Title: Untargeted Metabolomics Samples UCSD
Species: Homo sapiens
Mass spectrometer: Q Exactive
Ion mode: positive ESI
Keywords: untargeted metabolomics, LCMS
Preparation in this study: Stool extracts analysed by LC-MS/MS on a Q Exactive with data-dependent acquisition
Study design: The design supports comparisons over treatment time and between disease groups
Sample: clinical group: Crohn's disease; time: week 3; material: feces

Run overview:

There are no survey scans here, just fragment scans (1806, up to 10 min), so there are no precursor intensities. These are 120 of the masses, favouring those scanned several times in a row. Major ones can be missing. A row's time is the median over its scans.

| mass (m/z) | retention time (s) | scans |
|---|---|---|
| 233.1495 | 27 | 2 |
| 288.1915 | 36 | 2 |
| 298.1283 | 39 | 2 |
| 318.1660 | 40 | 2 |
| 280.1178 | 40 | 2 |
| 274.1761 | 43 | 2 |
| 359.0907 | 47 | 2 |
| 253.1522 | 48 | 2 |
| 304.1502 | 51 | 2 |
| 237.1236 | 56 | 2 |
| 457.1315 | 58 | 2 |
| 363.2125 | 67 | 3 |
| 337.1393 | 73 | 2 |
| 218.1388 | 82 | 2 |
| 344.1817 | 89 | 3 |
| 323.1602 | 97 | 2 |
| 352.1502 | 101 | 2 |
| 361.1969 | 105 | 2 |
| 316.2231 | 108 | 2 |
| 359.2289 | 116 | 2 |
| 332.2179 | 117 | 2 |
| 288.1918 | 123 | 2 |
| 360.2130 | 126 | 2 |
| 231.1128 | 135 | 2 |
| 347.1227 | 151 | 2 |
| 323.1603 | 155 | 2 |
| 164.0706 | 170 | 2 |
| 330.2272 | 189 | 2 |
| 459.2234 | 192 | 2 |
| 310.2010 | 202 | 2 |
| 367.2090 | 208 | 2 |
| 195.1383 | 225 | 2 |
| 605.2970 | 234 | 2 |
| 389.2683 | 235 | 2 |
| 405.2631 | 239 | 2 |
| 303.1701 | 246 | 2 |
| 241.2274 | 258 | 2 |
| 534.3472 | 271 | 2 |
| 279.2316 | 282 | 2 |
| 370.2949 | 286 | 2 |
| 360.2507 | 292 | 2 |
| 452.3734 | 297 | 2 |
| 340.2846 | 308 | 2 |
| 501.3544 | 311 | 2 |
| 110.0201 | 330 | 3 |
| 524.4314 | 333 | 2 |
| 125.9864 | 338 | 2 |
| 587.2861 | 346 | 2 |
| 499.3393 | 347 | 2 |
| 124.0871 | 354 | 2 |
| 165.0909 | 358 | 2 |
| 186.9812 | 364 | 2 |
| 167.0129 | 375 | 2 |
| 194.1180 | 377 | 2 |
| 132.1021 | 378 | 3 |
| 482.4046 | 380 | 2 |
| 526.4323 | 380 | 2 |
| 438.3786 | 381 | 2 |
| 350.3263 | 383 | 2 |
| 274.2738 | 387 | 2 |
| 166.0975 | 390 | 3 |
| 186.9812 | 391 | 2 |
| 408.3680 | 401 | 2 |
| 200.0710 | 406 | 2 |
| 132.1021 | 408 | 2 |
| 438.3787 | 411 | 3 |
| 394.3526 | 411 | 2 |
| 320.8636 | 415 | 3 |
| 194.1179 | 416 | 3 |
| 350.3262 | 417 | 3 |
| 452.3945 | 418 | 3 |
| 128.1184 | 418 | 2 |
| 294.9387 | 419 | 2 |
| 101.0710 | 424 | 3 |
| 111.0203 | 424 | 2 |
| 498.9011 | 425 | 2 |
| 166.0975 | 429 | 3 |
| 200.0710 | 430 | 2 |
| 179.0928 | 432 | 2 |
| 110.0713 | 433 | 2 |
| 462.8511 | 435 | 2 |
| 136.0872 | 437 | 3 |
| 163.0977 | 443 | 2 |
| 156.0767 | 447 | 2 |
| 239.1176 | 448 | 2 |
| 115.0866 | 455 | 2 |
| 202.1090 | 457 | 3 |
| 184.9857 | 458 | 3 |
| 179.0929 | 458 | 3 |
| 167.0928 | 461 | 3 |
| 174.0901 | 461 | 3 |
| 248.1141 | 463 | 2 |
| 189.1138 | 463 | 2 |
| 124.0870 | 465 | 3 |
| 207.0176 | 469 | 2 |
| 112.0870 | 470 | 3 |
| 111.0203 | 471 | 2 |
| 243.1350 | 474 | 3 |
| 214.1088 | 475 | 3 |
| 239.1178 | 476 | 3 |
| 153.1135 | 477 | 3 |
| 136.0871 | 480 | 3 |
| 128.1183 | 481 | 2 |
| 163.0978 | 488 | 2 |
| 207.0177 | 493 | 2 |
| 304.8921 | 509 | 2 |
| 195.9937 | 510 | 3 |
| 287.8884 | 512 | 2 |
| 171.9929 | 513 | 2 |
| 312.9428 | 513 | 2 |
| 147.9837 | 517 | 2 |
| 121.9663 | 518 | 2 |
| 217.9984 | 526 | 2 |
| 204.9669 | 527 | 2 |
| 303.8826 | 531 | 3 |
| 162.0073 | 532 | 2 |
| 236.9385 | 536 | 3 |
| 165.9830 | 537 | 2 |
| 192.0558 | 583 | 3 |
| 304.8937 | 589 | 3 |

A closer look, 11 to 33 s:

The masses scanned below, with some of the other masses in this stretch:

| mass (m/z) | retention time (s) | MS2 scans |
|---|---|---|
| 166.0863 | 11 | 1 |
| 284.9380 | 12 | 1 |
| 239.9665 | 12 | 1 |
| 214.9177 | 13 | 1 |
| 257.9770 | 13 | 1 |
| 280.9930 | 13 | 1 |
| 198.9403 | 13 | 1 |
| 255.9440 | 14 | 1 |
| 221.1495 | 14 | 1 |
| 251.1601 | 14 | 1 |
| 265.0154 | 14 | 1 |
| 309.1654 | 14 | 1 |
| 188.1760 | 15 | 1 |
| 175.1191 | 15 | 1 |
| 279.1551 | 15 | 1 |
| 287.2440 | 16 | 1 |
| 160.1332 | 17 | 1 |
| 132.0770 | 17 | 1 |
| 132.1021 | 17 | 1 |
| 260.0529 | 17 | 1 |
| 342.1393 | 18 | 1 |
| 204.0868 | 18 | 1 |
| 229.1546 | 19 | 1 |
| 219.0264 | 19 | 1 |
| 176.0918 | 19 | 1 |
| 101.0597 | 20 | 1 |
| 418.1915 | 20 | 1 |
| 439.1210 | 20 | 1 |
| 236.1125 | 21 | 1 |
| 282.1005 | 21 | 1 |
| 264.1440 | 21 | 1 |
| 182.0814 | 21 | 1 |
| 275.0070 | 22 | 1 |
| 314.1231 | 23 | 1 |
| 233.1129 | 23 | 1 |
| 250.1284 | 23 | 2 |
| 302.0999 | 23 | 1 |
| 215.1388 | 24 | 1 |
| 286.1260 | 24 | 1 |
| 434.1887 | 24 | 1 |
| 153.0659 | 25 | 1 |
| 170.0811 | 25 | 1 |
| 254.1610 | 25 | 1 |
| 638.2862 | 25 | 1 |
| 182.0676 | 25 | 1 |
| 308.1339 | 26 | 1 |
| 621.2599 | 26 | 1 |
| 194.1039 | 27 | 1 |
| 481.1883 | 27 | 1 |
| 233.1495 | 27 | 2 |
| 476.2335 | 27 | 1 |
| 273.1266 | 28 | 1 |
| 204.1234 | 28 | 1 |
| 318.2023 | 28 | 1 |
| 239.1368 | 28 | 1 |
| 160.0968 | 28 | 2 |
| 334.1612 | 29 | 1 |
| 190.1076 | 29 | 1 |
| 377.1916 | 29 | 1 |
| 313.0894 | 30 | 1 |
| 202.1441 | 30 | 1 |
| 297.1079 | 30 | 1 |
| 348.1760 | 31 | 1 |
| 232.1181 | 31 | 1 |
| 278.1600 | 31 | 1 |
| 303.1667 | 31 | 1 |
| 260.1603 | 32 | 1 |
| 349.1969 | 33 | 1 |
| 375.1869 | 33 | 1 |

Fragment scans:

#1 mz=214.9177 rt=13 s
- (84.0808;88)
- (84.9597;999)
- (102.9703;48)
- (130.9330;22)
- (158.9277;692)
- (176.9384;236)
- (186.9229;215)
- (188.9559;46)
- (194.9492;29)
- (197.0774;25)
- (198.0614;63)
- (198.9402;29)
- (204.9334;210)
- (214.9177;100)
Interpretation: Reads as inorganic or metal-containing ion.

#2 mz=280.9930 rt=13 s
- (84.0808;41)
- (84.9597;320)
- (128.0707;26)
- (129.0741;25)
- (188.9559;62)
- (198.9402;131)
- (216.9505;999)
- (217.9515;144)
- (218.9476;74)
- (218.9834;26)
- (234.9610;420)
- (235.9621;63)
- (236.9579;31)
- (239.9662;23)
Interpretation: Reads as inorganic or metal-containing ion.

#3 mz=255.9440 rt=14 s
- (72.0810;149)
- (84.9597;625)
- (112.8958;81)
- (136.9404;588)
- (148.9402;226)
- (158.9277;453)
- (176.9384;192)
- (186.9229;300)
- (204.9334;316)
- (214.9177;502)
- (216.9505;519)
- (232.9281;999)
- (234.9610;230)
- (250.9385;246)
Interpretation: Reads as inorganic or metal-containing ion.

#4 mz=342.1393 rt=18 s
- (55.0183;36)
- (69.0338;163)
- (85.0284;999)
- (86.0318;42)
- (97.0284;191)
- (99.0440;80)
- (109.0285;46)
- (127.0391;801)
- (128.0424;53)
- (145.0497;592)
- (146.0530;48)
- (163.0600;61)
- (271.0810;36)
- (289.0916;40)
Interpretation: Likely formula C12H20O10 ([M+NH4]+, ion C12H24NO10+).
Peaks:
- 69.0338 C4H5O+
- 85.0284 C4H5O2+
- 97.0284 C5H5O2+
- 99.0440 C5H7O2+
- 109.0285 C6H5O2+
- 127.0391 C6H7O3+
- 145.0497 C6H9O4+
- 163.0600 C6H11O5+
Structure candidates for C12H20O10 [M+NH4]+, most likely first:
- 11% bis-fructose 2',1:2,1'-dianhydride, OCC1OC2(COC3(CO2)OC(CO)C(O)C3O)C(O)C1O
- 10% OCC1OC(O)C(O)C(O)C1OC1OC2COC(C2O)C1O
- 10% OCC1OC2OCC3(OCC(O)C(O)C3O)OC2C(O)C1O
- 10% OCC1OC2OC3C(OC(CO)C(O)C3O)OC2C(O)C1O
- 9% OCC1OC2OCC3(OC(CO)C(O)C3O)OC2C(O)C1O
- 50% something else

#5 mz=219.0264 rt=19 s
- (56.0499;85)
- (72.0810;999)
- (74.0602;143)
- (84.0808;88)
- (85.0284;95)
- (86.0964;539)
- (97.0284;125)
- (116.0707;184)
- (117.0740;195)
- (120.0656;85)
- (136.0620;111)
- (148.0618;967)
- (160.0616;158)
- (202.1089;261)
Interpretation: Fragments with one fitting formula: 97.0284 C5H5O2+, 85.0284 C4H5O2+, 74.0602 C3H8NO+, 56.0499 C3H6N+. No confident formula. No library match.

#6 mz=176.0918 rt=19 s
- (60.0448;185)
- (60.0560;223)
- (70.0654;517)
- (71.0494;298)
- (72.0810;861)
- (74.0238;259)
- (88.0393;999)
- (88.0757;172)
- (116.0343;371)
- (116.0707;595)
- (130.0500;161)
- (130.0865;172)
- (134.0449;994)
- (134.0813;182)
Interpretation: Likely formula C7H13NO4 ([M+H]+, ion C7H14NO4+).
Peaks:
- 60.0448 C2H6NO+
- 70.0654 C4H8N+
- 71.0494 C4H7O+
- 72.0810 C4H10N+
- 74.0238 C2H4NO2+
- 88.0393 C3H6NO2+
- 88.0757 C4H10NO+
- 116.0343 C4H6NO3+
- 116.0707 C5H10NO2+
- 130.0500 C5H8NO3+
- 130.0865 C6H12NO2+
- 134.0449 C4H8NO4+
- 134.0813 C5H12NO3+

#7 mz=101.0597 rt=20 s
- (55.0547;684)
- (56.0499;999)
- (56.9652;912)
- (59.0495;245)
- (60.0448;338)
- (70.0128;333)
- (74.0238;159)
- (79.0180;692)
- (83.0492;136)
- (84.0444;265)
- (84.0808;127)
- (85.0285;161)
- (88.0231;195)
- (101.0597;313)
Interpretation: Neutral losses: H2O to 83.0492, C2H2O to 59.0495, CH2O2 to 55.0547. Fragments with one fitting formula: 85.0285 C4H5O2+, 83.0492 C5H7O+, 60.0448 C2H6NO+, 59.0495 C3H7O+, 56.0499 C3H6N+, 55.0547 C4H7+. No confident formula. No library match.

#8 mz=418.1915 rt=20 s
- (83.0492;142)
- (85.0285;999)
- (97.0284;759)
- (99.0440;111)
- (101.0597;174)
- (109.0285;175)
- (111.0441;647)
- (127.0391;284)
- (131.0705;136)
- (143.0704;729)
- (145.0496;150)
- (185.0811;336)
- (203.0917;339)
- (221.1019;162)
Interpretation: Likely formula C15H28O12 ([M+NH4]+, ion C15H32NO12+).
Peaks:
- 83.0492 C5H7O+
- 85.0285 C4H5O2+
- 97.0284 C5H5O2+
- 99.0440 C5H7O2+
- 101.0597 C5H9O2+
- 109.0285 C6H5O2+
- 111.0441 C6H7O2+
- 127.0391 C6H7O3+
- 131.0705 C6H11O3+
- 143.0704 C7H11O3+
- 145.0496 C6H9O4+
- 185.0811 C9H13O4+
- 203.0917 C9H15O5+
- 221.1019 C9H17O6+
Structure candidates for C15H28O12 [M+NH4]+, most likely first:
- 5% CC(O)COC1C(O)C(CO)OC(OC2C(CO)OC(O)C(O)C2O)C1O
- 5% CC(O)COCC1OC(OC2(CO)OC(CO)C(O)C2O)C(O)C(O)C1O
- 4% CC(O)COC1C(OC2C(CO)OC(O)C(O)C2O)OC(CO)C(O)C1O
- 86% something else

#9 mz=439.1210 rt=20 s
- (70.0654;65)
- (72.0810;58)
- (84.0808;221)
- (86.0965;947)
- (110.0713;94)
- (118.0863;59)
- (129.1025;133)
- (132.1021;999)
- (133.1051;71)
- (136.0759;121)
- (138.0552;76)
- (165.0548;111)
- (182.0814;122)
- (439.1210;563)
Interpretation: Comes out with scan 8, and the two masses fit one molecule, C15H28O12, as [M+NH4]+ there and [M+K]+ here. Going by this scan only: Fragments with one fitting formula: 138.0552 C7H8NO2+, 136.0759 C8H10NO+, 132.1021 C6H14NO2+, 129.1025 C6H13N2O+, 118.0863 C5H12NO2+, 110.0713 C5H8N3+, 86.0965 C5H12N+, 84.0808 C5H10N+, 72.0810 C4H10N+, 70.0654 C4H8N+. Ranked ion formulas (unconfirmed): C16H19N6O9+, score 0.26. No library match.

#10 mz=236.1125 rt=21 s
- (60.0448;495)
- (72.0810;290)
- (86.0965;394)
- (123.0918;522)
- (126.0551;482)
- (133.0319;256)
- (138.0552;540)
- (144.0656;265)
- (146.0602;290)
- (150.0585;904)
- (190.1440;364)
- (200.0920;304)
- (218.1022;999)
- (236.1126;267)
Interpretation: The ion is C9H18NO6+.
Peaks:
- 60.0448 C2H6NO+
- 72.0810 C4H10N+
- 86.0965 C5H12N+
- 126.0551 C6H8NO2+
- 138.0552 C7H8NO2+
- 144.0656 C6H10NO3+
- 146.0602 C9H8NO+
- 200.0920 C9H14NO4+
- 218.1022 C9H16NO5+
- 236.1126 C9H18NO6+ precursor
Structure candidates for C9H17NO6 [M+H]+, most likely first:
- 32% COC1C(O)C(CO)OC(O)C1NC(C)=O
- 5% COCC1OC(O)C(NC(C)=O)C(O)C1O
- 4% CCC(=O)NC1C(O)OC(CO)C(O)C1O
- 59% something else

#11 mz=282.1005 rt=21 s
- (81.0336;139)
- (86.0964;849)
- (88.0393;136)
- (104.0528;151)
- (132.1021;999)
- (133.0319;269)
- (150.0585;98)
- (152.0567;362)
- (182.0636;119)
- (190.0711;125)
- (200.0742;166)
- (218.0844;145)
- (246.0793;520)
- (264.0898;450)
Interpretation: Neutral losses: H2O to 264.0898, 2 H2O to 246.0793, CH2O2 + H2O to 218.0844. Ranked ion formulas (unconfirmed): C10H20NO6S+, score 0.61. If right, neutral C10H19NO6S, [M+H]+. Under C10H20NO6S+: assigned product ions: 264.0898 C10H18NO5S+, 246.0793 C10H16NO4S+, 218.0844 C9H16NO3S+, 200.0742 C9H14NO2S+, 190.0711 C7H12NO5+, 182.0636 C9H12NOS+, 150.0585 C5H12NO2S+, 133.0319 C5H9O2S+, 132.1021 C6H14NO2+, 104.0528 C4H10NS+, 88.0393 C3H6NO2+, 86.0964 C5H12N+, 81.0336 C5H5O+. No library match.

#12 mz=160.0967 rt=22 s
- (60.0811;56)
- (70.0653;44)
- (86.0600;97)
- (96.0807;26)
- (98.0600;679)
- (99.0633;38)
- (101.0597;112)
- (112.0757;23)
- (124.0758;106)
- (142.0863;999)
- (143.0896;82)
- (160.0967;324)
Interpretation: Likely formula C7H13NO3 ([M+H]+, ion C7H14NO3+).
Peaks:
- 60.0811 C3H10N+
- 70.0653 C4H8N+
- 86.0600 C4H8NO+
- 98.0600 C5H8NO+
- 101.0597 C5H9O2+
- 124.0758 C7H10NO+
- 142.0863 C7H12NO2+
- 160.0967 C7H14NO3+ precursor
Structure candidates for C7H13NO3 [M+H]+, most likely first:
- 19% 1-(2,3-dihydroxypropyl)pyrrolidin-2-one, O=C1CCCN1CC(O)CO (in silico)
- 81% something else

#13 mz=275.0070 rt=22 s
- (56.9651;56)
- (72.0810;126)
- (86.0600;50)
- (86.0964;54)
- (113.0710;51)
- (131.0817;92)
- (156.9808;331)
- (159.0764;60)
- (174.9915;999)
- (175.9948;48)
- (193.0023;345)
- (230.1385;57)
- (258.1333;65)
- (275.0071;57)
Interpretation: Reads as metal adduct ion.

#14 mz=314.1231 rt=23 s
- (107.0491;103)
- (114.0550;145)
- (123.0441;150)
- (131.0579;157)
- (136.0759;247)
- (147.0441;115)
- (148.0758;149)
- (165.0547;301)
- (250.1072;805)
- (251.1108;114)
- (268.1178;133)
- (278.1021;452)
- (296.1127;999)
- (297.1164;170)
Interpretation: Likely formula C14H19NO7 ([M+H]+, ion C14H20NO7+).
Peaks:
- 107.0491 C7H7O+
- 114.0550 C5H8NO2+
- 123.0441 C7H7O2+
- 136.0759 C8H10NO+
- 147.0441 C9H7O2+
- 148.0758 C9H10NO+
- 165.0547 C9H9O3+
- 250.1072 C13H16NO4+
- 268.1178 C13H18NO5+
- 278.1021 C14H16NO5+
- 296.1127 C14H18NO6+
Structure candidates for C14H19NO7 [M+H]+, most likely first:
- 13% O=C(O)C(Cc1ccc(O)cc1)NCC1(O)OCC(O)C1O (in silico)
- 6% O=C(O)C(Cc1ccc(O)cc1)NCC(=O)C(O)C(O)CO (in silico)
- 81% something else

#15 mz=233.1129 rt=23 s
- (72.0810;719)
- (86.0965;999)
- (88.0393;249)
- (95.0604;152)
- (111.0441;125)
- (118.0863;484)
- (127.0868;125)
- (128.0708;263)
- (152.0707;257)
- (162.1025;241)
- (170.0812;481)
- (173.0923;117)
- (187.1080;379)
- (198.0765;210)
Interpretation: Likely formula C9H16N2O5 ([M+H]+, ion C9H17N2O5+). Class: Carboxylic acids and derivatives.
Peaks:
- 72.0810 C4H10N+
- 86.0965 C5H12N+
- 88.0393 C3H6NO2+
- 95.0604 C5H7N2+
- 111.0441 C6H7O2+
- 118.0863 C5H12NO2+
- 127.0868 C6H11N2O+
- 128.0708 C6H10NO2+
- 152.0707 C8H10NO2+
- 170.0812 C8H12NO3+
- 173.0923 C7H13N2O3+
- 187.1080 C8H15N2O3+
- 198.0765 C9H12NO4+
Structure candidates for C9H16N2O5 [M+H]+, most likely first:
- 18% Aspartyl-Valine, CC(C)C(NC(=O)C(N)CC(=O)O)C(=O)O
- 82% something else

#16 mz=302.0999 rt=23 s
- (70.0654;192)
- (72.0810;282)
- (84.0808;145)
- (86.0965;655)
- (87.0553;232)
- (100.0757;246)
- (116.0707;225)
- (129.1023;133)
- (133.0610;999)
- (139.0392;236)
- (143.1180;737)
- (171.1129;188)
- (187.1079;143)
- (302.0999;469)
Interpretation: The ion is C11H21KNO6+. Another ion of the same compound would help confirm this.

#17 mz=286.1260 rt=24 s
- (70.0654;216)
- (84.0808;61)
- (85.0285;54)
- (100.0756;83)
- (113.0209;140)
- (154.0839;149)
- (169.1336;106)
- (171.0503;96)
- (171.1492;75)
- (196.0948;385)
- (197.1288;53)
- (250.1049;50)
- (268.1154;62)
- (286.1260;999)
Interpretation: The ion is C11H21NNaO6+.
Peaks:
- 70.0654 C4H8N+
- 84.0808 C5H10N+
- 85.0285 C4H5O2+
- 100.0756 C5H10NO+
- 113.0209 C3H6NaO3+
- 154.0839 C6H13NNaO2+
- 196.0948 C8H15NNaO3+
- 268.1154 C11H19NNaO5+
- 286.1260 C11H21NNaO6+ precursor

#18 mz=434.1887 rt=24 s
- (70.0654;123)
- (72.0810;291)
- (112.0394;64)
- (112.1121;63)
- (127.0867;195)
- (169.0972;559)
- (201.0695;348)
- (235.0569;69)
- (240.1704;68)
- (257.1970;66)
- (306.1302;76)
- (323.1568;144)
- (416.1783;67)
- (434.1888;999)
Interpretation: Likely formula C17H31N5O4S2 ([M+H]+, ion C17H32N5O4S2+).
Peaks:
- 70.0654 C4H8N+
- 72.0810 C4H10N+
- 112.0394 C5H6NO2+
- 112.1121 C7H14N+
- 127.0867 C6H11N2O+
- 169.0972 C8H13N2O2+
- 240.1704 C12H22N3O2+
- 257.1970 C12H25N4O2+
- 306.1302 C12H24N3O2S2+
- 323.1568 C12H27N4O2S2+
- 416.1783 C17H30N5O3S2+
- 434.1888 C17H32N5O4S2+ precursor

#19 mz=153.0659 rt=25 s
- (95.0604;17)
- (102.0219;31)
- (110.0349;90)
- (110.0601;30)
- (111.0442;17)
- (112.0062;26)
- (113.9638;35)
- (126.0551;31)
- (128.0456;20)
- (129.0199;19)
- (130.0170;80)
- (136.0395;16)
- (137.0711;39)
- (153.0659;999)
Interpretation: Likely formula C7H8N2O2 ([M+H]+, ion C7H9N2O2+).

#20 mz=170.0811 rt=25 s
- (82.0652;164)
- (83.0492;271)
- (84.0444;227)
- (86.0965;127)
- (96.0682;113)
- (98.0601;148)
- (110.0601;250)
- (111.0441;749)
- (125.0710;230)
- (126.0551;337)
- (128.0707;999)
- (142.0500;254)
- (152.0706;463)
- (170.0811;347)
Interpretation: The ion is C8H12NO3+.
Peaks:
- 82.0652 C5H8N+
- 83.0492 C5H7O+
- 84.0444 C4H6NO+
- 86.0965 C5H12N+
- 98.0601 C5H8NO+
- 110.0601 C6H8NO+
- 111.0441 C6H7O2+
- 126.0551 C6H8NO2+
- 128.0707 C6H10NO2+
- 142.0500 C6H8NO3+
- 152.0706 C8H10NO2+
- 170.0811 C8H12NO3+ precursor

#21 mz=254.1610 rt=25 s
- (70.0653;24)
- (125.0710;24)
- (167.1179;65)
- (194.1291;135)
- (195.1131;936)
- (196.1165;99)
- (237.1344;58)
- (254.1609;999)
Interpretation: Tentatively Verpacamide A, NC(N)=NCCCC1NC(=O)C2CCCN2C1=O or a related isomer (C11H19N5O2, [M+H]+). Class: Carboxylic acids and derivatives.
Peaks:
- 167.1179 C9H15N2O+
- 194.1291 C10H16N3O+
- 195.1131 C10H15N2O2+
- 237.1344 C11H17N4O2+
- 254.1609 C11H20N5O2+ precursor

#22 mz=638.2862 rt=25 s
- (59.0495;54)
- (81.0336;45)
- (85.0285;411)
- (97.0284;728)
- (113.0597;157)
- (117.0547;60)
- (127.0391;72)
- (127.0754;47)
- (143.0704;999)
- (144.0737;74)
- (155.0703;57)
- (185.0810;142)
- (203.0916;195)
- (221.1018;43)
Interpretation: Likely formula C24H44O18 ([M+NH4]+, ion C24H48NO18+).
Peaks:
- 59.0495 C3H7O+
- 81.0336 C5H5O+
- 85.0285 C4H5O2+
- 97.0284 C5H5O2+
- 113.0597 C6H9O2+
- 117.0547 C5H9O3+
- 127.0391 C6H7O3+
- 127.0754 C7H11O2+
- 143.0704 C7H11O3+
- 155.0703 C8H11O3+
- 185.0810 C9H13O4+
- 203.0916 C9H15O5+
- 221.1018 C9H17O6+

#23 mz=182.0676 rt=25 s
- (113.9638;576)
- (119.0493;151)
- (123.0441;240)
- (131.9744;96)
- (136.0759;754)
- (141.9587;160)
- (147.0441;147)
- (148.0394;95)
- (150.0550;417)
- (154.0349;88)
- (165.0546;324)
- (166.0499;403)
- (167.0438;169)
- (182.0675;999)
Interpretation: Best ion formula, uncertain: C6H8N5O2+. This scan alone may not settle the call.

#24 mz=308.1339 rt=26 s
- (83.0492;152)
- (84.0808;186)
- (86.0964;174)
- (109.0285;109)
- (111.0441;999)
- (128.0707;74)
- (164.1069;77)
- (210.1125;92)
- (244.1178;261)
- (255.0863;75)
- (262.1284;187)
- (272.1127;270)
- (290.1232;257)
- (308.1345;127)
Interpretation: Likely formula C12H21NO8 ([M+H]+, ion C12H22NO8+).
Peaks:
- 83.0492 C5H7O+
- 84.0808 C5H10N+
- 86.0964 C5H12N+
- 109.0285 C6H5O2+
- 111.0441 C6H7O2+
- 128.0707 C6H10NO2+
- 164.1069 C10H14NO+
- 210.1125 C11H16NO3+
- 244.1178 C11H18NO5+
- 255.0863 C12H15O6+
- 262.1284 C11H20NO6+
- 272.1127 C12H18NO6+
- 290.1232 C12H20NO7+
- 308.1345 C12H22NO8+ precursor

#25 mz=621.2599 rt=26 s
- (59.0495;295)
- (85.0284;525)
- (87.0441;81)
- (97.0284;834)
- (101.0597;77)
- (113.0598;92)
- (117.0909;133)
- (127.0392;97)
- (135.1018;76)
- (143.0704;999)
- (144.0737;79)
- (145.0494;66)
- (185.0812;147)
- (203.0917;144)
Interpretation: Elutes with scan 22, and the two masses fit one molecule, C24H44O18, as [M+NH4]+ there and [M+H]+ here. So this ion is probably C24H45O18+.
Peaks:
- 59.0495 C3H7O+
- 85.0284 C4H5O2+
- 87.0441 C4H7O2+
- 97.0284 C5H5O2+
- 101.0597 C5H9O2+
- 113.0598 C6H9O2+
- 117.0909 C6H13O2+
- 127.0392 C6H7O3+
- 135.1018 C6H15O3+
- 143.0704 C7H11O3+
- 145.0494 C6H9O4+
- 185.0812 C9H13O4+
- 203.0917 C9H15O5+

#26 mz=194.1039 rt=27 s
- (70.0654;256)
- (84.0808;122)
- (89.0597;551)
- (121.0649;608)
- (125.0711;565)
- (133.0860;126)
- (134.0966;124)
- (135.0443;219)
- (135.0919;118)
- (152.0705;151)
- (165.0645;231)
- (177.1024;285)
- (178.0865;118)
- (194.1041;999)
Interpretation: Fragments with one fitting formula: 152.0705 C8H10NO2+, 135.0919 C8H11N2+, 134.0966 C9H12N+, 133.0860 C6H13O3+, 125.0711 C6H9N2O+, 121.0649 C8H9O+, 89.0597 C4H9O2+, 84.0808 C5H10N+, 70.0654 C4H8N+. No confident formula. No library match.

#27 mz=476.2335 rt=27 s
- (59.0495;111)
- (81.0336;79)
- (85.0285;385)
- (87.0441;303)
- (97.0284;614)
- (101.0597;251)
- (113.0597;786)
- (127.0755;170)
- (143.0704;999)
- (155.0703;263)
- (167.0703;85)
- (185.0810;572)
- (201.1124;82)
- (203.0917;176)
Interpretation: Likely formula C18H34O13 ([M+NH4]+, ion C18H38NO13+).
Peaks:
- 59.0495 C3H7O+
- 81.0336 C5H5O+
- 85.0285 C4H5O2+
- 87.0441 C4H7O2+
- 97.0284 C5H5O2+
- 101.0597 C5H9O2+
- 113.0597 C6H9O2+
- 127.0755 C7H11O2+
- 143.0704 C7H11O3+
- 155.0703 C8H11O3+
- 167.0703 C9H11O3+
- 185.0810 C9H13O4+
- 201.1124 C10H17O4+
- 203.0917 C9H15O5+

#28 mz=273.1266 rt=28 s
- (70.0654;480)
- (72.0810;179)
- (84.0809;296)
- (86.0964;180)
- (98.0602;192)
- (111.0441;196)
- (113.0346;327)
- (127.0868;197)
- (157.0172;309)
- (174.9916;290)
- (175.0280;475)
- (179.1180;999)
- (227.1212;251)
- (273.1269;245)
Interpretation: Best ion formula, uncertain: C12H21N2O3S+.
Peaks:
- 70.0654 C4H8N+
- 72.0810 C4H10N+
- 84.0809 C5H10N+
- 86.0964 C5H12N+
- 98.0602 C5H8NO+
- 111.0441 C6H7O2+
- 113.0346 C4H5N2O2+
- 127.0868 C6H11N2O+
- 179.1180 C10H15N2O+
- 227.1212 C11H19N2OS+
- 273.1269 C12H21N2O3S+ precursor

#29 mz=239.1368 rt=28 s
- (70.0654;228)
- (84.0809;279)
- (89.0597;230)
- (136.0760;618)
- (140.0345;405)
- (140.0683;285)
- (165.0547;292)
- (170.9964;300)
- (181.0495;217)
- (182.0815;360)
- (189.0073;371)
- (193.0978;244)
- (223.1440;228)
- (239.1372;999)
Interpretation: The ion is C10H20N2NaO3+. This scan alone may not settle the call.

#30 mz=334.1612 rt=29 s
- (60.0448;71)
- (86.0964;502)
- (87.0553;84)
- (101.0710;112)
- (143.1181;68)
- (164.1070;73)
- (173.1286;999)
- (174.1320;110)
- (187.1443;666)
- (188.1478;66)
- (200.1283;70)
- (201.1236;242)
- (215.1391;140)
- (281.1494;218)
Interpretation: Likely formula C13H23N3O7 ([M+H]+, ion C13H24N3O7+).
Peaks:
- 60.0448 C2H6NO+
- 86.0964 C5H12N+
- 87.0553 C3H7N2O+
- 101.0710 C4H9N2O+
- 143.1181 C7H15N2O+
- 164.1070 C10H14NO+
- 173.1286 C8H17N2O2+
- 187.1443 C9H19N2O2+
- 200.1283 C10H18NO3+
- 201.1236 C9H17N2O3+
- 215.1391 C10H19N2O3+

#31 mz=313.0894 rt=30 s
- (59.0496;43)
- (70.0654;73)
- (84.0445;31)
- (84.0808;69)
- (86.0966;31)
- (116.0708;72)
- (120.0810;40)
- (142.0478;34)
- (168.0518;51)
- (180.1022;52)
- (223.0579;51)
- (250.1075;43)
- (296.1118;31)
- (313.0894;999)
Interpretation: Fragments with one fitting formula: 120.0810 C8H10N+, 116.0708 C5H10NO2+, 86.0966 C5H12N+, 84.0808 C5H10N+, 84.0445 C4H6NO+, 70.0654 C4H8N+, 59.0496 C3H7O+. No confident formula. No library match.

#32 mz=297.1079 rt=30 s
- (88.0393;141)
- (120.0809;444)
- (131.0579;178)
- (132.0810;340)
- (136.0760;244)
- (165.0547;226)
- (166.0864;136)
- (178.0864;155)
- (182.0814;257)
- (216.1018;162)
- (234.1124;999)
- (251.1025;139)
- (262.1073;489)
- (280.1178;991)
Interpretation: The ion is C13H17N2O6+.

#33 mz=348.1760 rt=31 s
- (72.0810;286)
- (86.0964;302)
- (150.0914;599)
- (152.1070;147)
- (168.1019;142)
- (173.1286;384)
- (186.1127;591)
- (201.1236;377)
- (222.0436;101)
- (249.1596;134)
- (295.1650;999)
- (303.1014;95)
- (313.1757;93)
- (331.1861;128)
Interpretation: Likely formula C14H25N3O7 ([M+H]+, ion C14H26N3O7+). Class: Polypeptides.
Peaks:
- 72.0810 C4H10N+
- 86.0964 C5H12N+
- 150.0914 C9H12NO+
- 152.1070 C9H14NO+
- 168.1019 C9H14NO2+
- 173.1286 C8H17N2O2+
- 186.1127 C9H16NO3+
- 201.1236 C9H17N2O3+

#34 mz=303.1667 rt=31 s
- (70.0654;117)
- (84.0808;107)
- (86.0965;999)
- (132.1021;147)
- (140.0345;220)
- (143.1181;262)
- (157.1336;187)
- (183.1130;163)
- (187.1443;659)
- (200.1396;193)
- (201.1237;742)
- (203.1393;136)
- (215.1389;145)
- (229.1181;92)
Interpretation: Likely formula C12H22N4O5 ([M+H]+, ion C12H23N4O5+).
Peaks:
- 70.0654 C4H8N+
- 84.0808 C5H10N+
- 86.0965 C5H12N+
- 132.1021 C6H14NO2+
- 140.0345 C6H6NO3+
- 143.1181 C7H15N2O+
- 157.1336 C8H17N2O+
- 183.1130 C9H15N2O2+
- 187.1443 C9H19N2O2+
- 200.1396 C9H18N3O2+
- 201.1237 C9H17N2O3+
- 203.1393 C9H19N2O3+
- 215.1389 C10H19N2O3+
- 229.1181 C10H17N2O4+

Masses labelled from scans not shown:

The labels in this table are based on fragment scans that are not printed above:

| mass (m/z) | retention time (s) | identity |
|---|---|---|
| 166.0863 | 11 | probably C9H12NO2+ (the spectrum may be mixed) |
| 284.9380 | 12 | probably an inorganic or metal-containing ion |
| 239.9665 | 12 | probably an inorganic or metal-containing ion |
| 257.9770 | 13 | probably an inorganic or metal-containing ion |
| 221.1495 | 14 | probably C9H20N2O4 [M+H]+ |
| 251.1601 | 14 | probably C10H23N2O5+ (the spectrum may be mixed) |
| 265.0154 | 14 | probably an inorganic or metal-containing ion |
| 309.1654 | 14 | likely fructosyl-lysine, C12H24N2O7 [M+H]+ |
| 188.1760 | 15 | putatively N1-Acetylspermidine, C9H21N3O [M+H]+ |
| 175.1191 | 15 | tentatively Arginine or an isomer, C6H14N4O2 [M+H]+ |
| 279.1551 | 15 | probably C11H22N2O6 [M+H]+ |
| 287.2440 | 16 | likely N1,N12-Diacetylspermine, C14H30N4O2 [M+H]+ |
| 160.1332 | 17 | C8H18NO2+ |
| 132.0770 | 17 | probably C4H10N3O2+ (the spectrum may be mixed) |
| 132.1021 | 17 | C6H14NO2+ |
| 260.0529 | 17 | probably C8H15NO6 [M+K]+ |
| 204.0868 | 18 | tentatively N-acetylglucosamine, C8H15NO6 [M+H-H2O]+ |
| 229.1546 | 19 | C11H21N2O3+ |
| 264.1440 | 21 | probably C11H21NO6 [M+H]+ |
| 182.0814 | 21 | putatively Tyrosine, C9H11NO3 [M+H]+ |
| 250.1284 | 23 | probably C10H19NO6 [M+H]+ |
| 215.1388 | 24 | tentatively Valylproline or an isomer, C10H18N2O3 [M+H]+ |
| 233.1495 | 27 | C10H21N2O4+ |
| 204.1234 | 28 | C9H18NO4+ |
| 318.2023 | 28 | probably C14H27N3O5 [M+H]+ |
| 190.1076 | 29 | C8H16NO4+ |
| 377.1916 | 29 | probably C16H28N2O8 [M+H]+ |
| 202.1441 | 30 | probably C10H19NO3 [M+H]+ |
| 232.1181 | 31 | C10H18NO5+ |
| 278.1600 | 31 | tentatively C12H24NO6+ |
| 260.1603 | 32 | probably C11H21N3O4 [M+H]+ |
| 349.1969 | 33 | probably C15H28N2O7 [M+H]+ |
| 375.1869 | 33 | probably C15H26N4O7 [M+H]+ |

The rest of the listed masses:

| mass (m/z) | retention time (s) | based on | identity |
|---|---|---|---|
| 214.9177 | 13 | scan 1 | probably an inorganic or metal-containing ion |
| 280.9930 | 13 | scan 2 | probably an inorganic or metal-containing ion |
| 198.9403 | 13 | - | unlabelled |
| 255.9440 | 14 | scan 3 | probably an inorganic or metal-containing ion |
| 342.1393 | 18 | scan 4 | probably C12H20O10 [M+NH4]+ |
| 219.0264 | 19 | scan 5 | unlabelled |
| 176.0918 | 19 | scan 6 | probably C7H13NO4 [M+H]+ |
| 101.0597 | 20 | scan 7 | unlabelled |
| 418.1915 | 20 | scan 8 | probably C15H28O12 [M+NH4]+ |
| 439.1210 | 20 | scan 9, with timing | probably [M+K]+ of the molecule that gives 418.1915 (C15H28O12) |
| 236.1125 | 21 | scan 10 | C9H18NO6+ |
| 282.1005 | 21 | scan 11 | unlabelled |
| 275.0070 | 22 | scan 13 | probably a metal adduct ion |
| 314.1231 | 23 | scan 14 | probably C14H19NO7 [M+H]+ |
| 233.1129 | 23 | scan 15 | probably C9H16N2O5 [M+H]+ |
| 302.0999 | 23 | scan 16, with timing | probably [M+K]+ of the molecule that gives 264.1440 (C11H21NO6) |
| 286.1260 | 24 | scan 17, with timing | probably [M+Na]+ of the molecule that gives 264.1440 (C11H21NO6) |
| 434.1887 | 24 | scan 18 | probably C17H31N5O4S2 [M+H]+ |
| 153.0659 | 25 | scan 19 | probably C7H8N2O2 [M+H]+ |
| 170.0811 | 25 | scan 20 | C8H12NO3+ |
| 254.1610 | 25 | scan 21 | tentatively Verpacamide A or an isomer, C11H19N5O2 [M+H]+ |
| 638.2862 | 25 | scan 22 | probably C24H44O18 [M+NH4]+ |
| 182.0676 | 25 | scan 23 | tentatively C6H8N5O2+ |
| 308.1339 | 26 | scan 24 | probably C12H21NO8 [M+H]+ |
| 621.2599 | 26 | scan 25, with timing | probably [M+H]+ of the molecule that gives 638.2862 (C24H44O18) |
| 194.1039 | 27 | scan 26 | unlabelled |
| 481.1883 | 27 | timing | probably [M+Na]+ of the molecule that gives 476.2335 (C18H34O13) |
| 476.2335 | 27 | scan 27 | probably C18H34O13 [M+NH4]+ |
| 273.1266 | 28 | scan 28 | tentatively C12H21N2O3S+ |
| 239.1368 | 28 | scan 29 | probably C10H20N2NaO3+ |
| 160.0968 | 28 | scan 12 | probably C7H13NO3 [M+H]+ |
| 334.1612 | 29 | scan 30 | probably C13H23N3O7 [M+H]+ |
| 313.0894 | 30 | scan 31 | unlabelled |
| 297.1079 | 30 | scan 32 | probably C13H17N2O6+ |
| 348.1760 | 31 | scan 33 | probably C14H25N3O7 [M+H]+ |
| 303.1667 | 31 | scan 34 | probably C12H22N4O5 [M+H]+ |

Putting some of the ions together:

- At 20 s, 2 masses probably come from one molecule, C15H28O12: 418.1915 [M+NH4]+ and 439.1210 [M+K]+.
- At 21 s, 3 masses probably come from one molecule, C11H21NO6: 264.1440 [M+H]+, 286.1260 [M+Na]+ and 302.0999 [M+K]+.
- At 25 s, 2 masses probably come from one molecule, C24H44O18: 638.2862 [M+NH4]+ and 621.2599 [M+H]+.
- At 27 s, 2 masses probably come from one molecule, C18H34O13: 476.2335 [M+NH4]+ and 481.1883 [M+Na]+.